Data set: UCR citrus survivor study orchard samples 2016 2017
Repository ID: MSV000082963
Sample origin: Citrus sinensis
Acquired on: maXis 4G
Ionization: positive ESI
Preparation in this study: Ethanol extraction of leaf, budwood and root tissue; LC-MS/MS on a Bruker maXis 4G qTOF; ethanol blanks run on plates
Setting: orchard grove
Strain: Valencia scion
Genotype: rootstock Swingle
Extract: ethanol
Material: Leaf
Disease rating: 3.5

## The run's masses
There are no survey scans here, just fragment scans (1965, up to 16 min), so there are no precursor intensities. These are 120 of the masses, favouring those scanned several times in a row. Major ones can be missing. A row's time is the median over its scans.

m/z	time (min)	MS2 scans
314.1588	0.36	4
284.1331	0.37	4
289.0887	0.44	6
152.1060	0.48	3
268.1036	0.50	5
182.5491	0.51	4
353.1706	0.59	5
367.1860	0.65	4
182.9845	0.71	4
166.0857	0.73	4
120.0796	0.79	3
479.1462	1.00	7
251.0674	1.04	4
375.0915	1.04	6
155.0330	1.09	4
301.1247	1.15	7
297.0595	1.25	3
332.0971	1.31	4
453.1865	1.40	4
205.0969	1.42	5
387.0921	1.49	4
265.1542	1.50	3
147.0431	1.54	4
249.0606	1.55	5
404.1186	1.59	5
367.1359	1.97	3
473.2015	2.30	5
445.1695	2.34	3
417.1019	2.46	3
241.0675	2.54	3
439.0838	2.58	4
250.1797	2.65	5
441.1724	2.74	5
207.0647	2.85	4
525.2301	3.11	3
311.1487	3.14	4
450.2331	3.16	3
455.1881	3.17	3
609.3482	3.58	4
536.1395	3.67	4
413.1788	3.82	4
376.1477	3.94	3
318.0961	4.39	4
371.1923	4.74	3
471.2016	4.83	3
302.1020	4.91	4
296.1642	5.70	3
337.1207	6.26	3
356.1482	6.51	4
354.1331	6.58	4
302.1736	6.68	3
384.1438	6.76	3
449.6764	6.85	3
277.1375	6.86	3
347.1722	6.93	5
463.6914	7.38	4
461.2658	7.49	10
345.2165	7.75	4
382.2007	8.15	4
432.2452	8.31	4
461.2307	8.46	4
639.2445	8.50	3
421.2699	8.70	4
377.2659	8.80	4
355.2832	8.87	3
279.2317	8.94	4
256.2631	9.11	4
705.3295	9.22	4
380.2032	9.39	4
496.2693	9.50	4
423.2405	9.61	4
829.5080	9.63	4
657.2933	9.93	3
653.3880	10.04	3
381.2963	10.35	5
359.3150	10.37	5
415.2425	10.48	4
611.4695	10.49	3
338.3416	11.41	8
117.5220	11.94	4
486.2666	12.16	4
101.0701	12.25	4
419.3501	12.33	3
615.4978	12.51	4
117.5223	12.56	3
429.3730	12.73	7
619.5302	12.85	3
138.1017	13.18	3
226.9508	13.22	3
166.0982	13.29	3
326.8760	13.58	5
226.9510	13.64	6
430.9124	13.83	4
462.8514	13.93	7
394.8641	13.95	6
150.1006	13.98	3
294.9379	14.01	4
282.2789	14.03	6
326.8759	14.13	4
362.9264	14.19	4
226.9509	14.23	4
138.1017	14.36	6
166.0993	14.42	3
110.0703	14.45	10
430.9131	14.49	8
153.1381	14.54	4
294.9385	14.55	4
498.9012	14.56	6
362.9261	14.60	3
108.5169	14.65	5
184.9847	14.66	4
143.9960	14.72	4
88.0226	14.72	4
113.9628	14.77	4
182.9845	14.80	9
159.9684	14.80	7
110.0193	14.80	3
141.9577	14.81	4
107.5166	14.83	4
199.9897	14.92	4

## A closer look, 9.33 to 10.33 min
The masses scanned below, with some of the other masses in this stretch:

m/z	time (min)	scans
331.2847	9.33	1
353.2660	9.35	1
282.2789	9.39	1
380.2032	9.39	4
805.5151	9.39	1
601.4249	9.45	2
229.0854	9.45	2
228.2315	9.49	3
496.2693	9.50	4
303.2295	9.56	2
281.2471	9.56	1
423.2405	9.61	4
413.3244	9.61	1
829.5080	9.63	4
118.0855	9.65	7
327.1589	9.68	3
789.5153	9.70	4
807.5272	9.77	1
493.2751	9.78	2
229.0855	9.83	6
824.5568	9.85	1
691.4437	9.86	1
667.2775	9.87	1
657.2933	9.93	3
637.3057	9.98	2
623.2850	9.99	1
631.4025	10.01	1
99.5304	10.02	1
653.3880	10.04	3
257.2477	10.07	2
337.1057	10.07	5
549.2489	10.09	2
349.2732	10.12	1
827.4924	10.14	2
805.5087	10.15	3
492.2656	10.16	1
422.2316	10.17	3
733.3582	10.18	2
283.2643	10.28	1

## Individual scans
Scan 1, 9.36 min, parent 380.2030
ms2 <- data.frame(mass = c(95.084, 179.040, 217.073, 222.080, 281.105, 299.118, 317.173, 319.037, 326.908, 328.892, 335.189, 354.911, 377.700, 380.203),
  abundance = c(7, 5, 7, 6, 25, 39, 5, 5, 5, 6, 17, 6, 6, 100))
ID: No confident match or formula.

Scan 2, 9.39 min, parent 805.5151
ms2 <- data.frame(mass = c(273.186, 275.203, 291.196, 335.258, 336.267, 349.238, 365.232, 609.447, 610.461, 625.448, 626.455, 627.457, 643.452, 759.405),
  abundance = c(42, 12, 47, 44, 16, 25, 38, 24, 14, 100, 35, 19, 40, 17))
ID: Precursor loses C6H12O6 to 625.448.

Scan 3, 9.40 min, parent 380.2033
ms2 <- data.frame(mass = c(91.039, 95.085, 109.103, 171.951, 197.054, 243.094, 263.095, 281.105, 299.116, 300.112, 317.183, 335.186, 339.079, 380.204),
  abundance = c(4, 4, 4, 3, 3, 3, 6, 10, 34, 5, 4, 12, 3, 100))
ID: By mass alone: 95.085 C7H11+, 91.039 C3H7O3+.

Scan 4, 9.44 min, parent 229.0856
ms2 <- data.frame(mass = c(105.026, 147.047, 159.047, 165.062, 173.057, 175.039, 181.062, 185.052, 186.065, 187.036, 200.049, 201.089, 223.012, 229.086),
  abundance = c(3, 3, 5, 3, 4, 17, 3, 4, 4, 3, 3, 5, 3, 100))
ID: Composition C14H13O3+; not identified further.

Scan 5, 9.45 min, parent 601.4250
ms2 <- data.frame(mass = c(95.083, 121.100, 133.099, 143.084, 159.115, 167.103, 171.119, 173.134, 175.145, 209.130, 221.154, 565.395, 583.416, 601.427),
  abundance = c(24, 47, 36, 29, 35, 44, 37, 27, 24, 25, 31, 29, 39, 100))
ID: Ion formula probably C40H57O4+. This scan alone may not settle the call.

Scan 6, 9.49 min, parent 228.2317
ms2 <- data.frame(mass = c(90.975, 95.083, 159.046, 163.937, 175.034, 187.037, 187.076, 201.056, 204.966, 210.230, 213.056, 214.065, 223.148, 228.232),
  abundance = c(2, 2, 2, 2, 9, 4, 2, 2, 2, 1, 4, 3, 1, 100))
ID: Ion formula probably C14H30NO+. This scan alone may not settle the call.

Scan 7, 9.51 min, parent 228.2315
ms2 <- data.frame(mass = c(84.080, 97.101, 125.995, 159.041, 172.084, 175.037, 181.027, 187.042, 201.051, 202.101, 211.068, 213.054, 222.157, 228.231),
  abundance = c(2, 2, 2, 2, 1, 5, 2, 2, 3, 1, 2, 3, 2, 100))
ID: Ion formula probably C14H30NO+. This scan alone may not settle the call.

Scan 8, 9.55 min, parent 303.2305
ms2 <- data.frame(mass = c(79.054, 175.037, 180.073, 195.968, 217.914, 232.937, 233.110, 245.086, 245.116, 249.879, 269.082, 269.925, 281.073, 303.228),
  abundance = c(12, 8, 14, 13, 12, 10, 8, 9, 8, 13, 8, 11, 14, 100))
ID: Composition C18H32NaO2+; not identified further. Another ion of the same compound would help confirm this.

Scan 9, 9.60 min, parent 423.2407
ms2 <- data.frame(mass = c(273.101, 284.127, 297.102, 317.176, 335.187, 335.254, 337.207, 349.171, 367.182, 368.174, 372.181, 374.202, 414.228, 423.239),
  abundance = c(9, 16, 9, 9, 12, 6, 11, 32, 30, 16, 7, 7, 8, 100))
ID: Unknown.

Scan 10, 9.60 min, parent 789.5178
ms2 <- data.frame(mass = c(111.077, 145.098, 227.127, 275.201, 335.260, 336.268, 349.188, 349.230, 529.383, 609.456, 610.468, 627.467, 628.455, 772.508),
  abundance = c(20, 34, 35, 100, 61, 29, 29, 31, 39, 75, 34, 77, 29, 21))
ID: Precursor loses C6H10O5 to 627.467, C6H12O6 to 609.456.

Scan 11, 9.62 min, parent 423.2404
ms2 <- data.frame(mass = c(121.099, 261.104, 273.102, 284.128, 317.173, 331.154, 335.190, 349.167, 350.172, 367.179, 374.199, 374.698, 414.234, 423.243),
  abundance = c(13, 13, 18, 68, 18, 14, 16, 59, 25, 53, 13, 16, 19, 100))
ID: Precursor loses C4H8 to 367.179.

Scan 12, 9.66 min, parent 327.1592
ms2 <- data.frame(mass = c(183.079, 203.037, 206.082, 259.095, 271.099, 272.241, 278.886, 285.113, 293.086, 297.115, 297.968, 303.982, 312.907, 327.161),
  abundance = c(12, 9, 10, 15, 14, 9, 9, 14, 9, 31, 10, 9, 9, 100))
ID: C20H23O4+; most likely C20H22O4 as [M+H]+. No structure assigned.

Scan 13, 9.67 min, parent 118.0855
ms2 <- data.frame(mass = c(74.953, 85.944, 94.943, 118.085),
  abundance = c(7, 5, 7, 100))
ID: Ion formula probably C5H12NO2+. This scan alone may not settle the call.

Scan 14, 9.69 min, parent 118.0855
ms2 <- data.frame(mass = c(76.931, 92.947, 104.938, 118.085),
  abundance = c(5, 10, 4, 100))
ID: Ion formula probably C5H12NO2+. This scan alone may not settle the call.

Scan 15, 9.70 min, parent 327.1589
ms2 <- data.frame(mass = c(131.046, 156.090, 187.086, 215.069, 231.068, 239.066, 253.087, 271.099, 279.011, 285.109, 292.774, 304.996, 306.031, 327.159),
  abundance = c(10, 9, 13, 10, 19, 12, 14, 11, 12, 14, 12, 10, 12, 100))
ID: Ion formula probably C20H23O4+.

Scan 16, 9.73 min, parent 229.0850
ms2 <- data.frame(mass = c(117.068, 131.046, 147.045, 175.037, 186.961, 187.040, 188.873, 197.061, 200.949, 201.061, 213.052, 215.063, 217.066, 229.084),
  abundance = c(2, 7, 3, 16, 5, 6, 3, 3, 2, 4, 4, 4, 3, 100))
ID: Composition C14H13O3+; not identified further.

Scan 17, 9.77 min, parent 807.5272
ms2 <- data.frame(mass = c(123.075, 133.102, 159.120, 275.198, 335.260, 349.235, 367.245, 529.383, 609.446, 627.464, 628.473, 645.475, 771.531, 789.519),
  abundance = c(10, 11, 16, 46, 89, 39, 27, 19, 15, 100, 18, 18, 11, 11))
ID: Ion formula probably C45H75O12+.
Structure candidates for C45H74O12 [M+H]+, most likely first:
  CCCCCCCCCCC(OC(C)=O)C1CCC(C(CCC(OC(C)=O)C2CCC(CCCCCCCC(CC3=CC(C)OC3=O)OC(C)=O)O2)OC(C)=O)O1 (0.13)
  CCCCCCCCCCC(OC(C)=O)C1CCC(C2CC(OC(C)=O)C(C(CCCCCCCCCCC(CC3=CC(C)OC3=O)OC(C)=O)OC(C)=O)O2)O1 (0.06)
  CCCCCCCCCCCCC(OC(C)=O)C1CCC(C(CCC(OC(C)=O)C2CCC(CCCCCC(CC3=CC(C)OC3=O)OC(C)=O)O2)OC(C)=O)O1 (0.04)
  CCCCCCCCCCCCC(OC(C)=O)C1CCC(C2CCC(C(CCC(CCCCCC(CC3=CC(C)OC3=O)OC(C)=O)OC(C)=O)OC(C)=O)O2)O1 (0.04)
  none of these (0.73)

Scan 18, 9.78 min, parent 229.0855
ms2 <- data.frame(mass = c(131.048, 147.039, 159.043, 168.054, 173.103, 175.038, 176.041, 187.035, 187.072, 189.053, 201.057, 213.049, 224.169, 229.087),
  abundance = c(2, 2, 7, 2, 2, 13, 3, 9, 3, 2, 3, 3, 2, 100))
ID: C14H13O3+; most likely C14H12O3 as [M+H]+. No structure assigned.

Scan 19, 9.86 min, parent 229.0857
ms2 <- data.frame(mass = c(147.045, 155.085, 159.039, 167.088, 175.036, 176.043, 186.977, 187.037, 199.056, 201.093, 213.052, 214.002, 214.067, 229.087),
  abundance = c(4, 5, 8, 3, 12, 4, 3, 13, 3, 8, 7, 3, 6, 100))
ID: Composition C14H13O3+; not identified further.

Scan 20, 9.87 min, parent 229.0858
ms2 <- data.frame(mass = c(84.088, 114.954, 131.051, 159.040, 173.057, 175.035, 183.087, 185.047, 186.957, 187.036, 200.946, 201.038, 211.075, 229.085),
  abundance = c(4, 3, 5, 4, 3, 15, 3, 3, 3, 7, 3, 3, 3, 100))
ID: Composition C14H13O3+; not identified further.

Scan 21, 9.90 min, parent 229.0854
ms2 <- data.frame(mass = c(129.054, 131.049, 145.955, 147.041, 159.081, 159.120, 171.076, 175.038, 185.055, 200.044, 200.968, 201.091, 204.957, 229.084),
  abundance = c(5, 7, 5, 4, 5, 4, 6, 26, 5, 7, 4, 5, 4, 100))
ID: C14H13O3+; most likely C14H12O3 as [M+H]+. No structure assigned.

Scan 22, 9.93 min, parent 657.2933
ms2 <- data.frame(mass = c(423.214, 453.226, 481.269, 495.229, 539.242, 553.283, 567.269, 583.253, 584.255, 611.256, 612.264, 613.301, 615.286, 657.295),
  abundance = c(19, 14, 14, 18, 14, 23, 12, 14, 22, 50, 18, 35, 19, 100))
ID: Precursor loses CO2 to 613.301.

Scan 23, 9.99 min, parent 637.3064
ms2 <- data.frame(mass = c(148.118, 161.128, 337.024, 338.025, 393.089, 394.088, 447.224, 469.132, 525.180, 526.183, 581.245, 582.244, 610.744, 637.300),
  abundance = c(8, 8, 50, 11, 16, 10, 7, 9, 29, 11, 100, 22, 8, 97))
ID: Ion formula probably C23H46N6NaO13+. This scan alone may not settle the call.

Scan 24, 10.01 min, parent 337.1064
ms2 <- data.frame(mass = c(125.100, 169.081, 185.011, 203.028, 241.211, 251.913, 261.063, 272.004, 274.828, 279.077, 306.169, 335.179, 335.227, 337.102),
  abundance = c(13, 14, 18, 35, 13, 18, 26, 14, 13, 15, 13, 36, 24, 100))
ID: Ion formula probably C18H18NaO5+. This scan alone may not settle the call. Much of the strong signal is not assigned to this ion.

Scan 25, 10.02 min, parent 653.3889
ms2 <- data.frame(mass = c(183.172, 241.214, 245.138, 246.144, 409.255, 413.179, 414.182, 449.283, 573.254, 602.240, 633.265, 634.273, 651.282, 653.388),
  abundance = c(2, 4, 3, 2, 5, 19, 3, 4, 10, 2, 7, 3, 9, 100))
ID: C33H58NaO11+; most likely C33H58O11 as [M+Na]+. No structure assigned. This scan alone may not settle the call.

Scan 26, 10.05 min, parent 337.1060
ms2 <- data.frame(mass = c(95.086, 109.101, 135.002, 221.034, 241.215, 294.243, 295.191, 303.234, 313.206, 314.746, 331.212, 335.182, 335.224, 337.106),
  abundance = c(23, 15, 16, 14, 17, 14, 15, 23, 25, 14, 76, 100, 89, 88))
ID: Ion formula probably C18H18NaO5+. This scan alone may not settle the call. Much of the strong signal is not assigned to this ion.

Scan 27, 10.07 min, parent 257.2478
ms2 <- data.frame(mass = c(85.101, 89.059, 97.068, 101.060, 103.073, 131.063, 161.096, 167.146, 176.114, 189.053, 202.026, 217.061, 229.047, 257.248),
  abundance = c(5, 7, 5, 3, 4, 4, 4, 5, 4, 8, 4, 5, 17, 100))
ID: Ion formula probably C16H33O2+.

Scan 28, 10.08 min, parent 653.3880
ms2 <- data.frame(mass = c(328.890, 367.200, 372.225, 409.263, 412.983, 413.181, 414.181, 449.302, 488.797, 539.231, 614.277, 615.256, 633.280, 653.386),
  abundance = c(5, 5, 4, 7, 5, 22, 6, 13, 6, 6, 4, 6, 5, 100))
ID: Composition C33H58NaO11+; not identified further. This scan alone may not settle the call.

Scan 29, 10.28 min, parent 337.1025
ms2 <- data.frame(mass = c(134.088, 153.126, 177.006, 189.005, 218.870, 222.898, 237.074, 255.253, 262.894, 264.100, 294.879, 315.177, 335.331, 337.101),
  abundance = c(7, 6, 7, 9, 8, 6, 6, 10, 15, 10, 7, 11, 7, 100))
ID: Ion formula probably C18H18NaO5+. This scan alone may not settle the call.

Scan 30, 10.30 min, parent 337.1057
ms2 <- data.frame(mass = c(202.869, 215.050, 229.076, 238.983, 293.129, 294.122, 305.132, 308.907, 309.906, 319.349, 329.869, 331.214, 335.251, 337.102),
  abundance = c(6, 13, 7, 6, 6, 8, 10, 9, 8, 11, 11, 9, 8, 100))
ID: Ion formula probably C18H18NaO5+. This scan alone may not settle the call.

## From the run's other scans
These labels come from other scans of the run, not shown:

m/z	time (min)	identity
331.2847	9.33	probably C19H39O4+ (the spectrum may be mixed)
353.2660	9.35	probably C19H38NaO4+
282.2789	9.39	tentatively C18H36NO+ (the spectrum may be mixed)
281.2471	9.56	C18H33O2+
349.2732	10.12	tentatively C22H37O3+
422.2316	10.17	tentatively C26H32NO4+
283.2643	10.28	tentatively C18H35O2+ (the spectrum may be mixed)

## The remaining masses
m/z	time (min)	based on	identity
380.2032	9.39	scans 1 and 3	unlabelled
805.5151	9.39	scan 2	unlabelled
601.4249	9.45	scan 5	tentatively C40H57O4+
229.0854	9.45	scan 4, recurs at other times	probably C14H13O3+ (perhaps background, or a peak's tail)
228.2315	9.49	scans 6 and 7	tentatively C14H30NO+
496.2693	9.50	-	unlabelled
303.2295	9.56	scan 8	probably C18H32NaO2+
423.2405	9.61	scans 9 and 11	unlabelled
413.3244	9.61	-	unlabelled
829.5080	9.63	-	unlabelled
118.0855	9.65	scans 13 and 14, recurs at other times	tentatively C5H12NO2+ (perhaps background, or a peak's tail)
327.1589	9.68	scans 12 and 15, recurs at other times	probably C20H22O4 [M+H]+ (perhaps background, or a peak's tail)
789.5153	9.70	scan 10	unlabelled
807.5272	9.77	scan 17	tentatively C45H75O12+
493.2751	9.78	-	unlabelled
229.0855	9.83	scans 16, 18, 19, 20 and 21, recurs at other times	probably C14H12O3 [M+H]+ (perhaps background, or a peak's tail)
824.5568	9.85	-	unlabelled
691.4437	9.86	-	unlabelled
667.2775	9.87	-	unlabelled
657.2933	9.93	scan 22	unlabelled
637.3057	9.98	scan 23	tentatively C23H46N6NaO13+
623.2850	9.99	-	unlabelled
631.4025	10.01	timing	probably [M+H]+ of the molecule that gives 653.3880 (C33H58O11)
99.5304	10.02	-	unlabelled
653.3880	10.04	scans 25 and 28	probably C33H58O11 [M+Na]+
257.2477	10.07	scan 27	tentatively C16H33O2+
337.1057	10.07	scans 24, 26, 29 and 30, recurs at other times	tentatively C18H18NaO5+ (the spectrum may be mixed) (perhaps background, or a peak's tail)
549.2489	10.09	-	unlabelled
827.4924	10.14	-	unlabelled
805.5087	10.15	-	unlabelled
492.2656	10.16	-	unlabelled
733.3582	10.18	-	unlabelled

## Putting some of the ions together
- At 10.04 min, 2 masses probably come from one molecule, C33H58O11: 653.3880 [M+Na]+ and 631.4025 [M+H]+.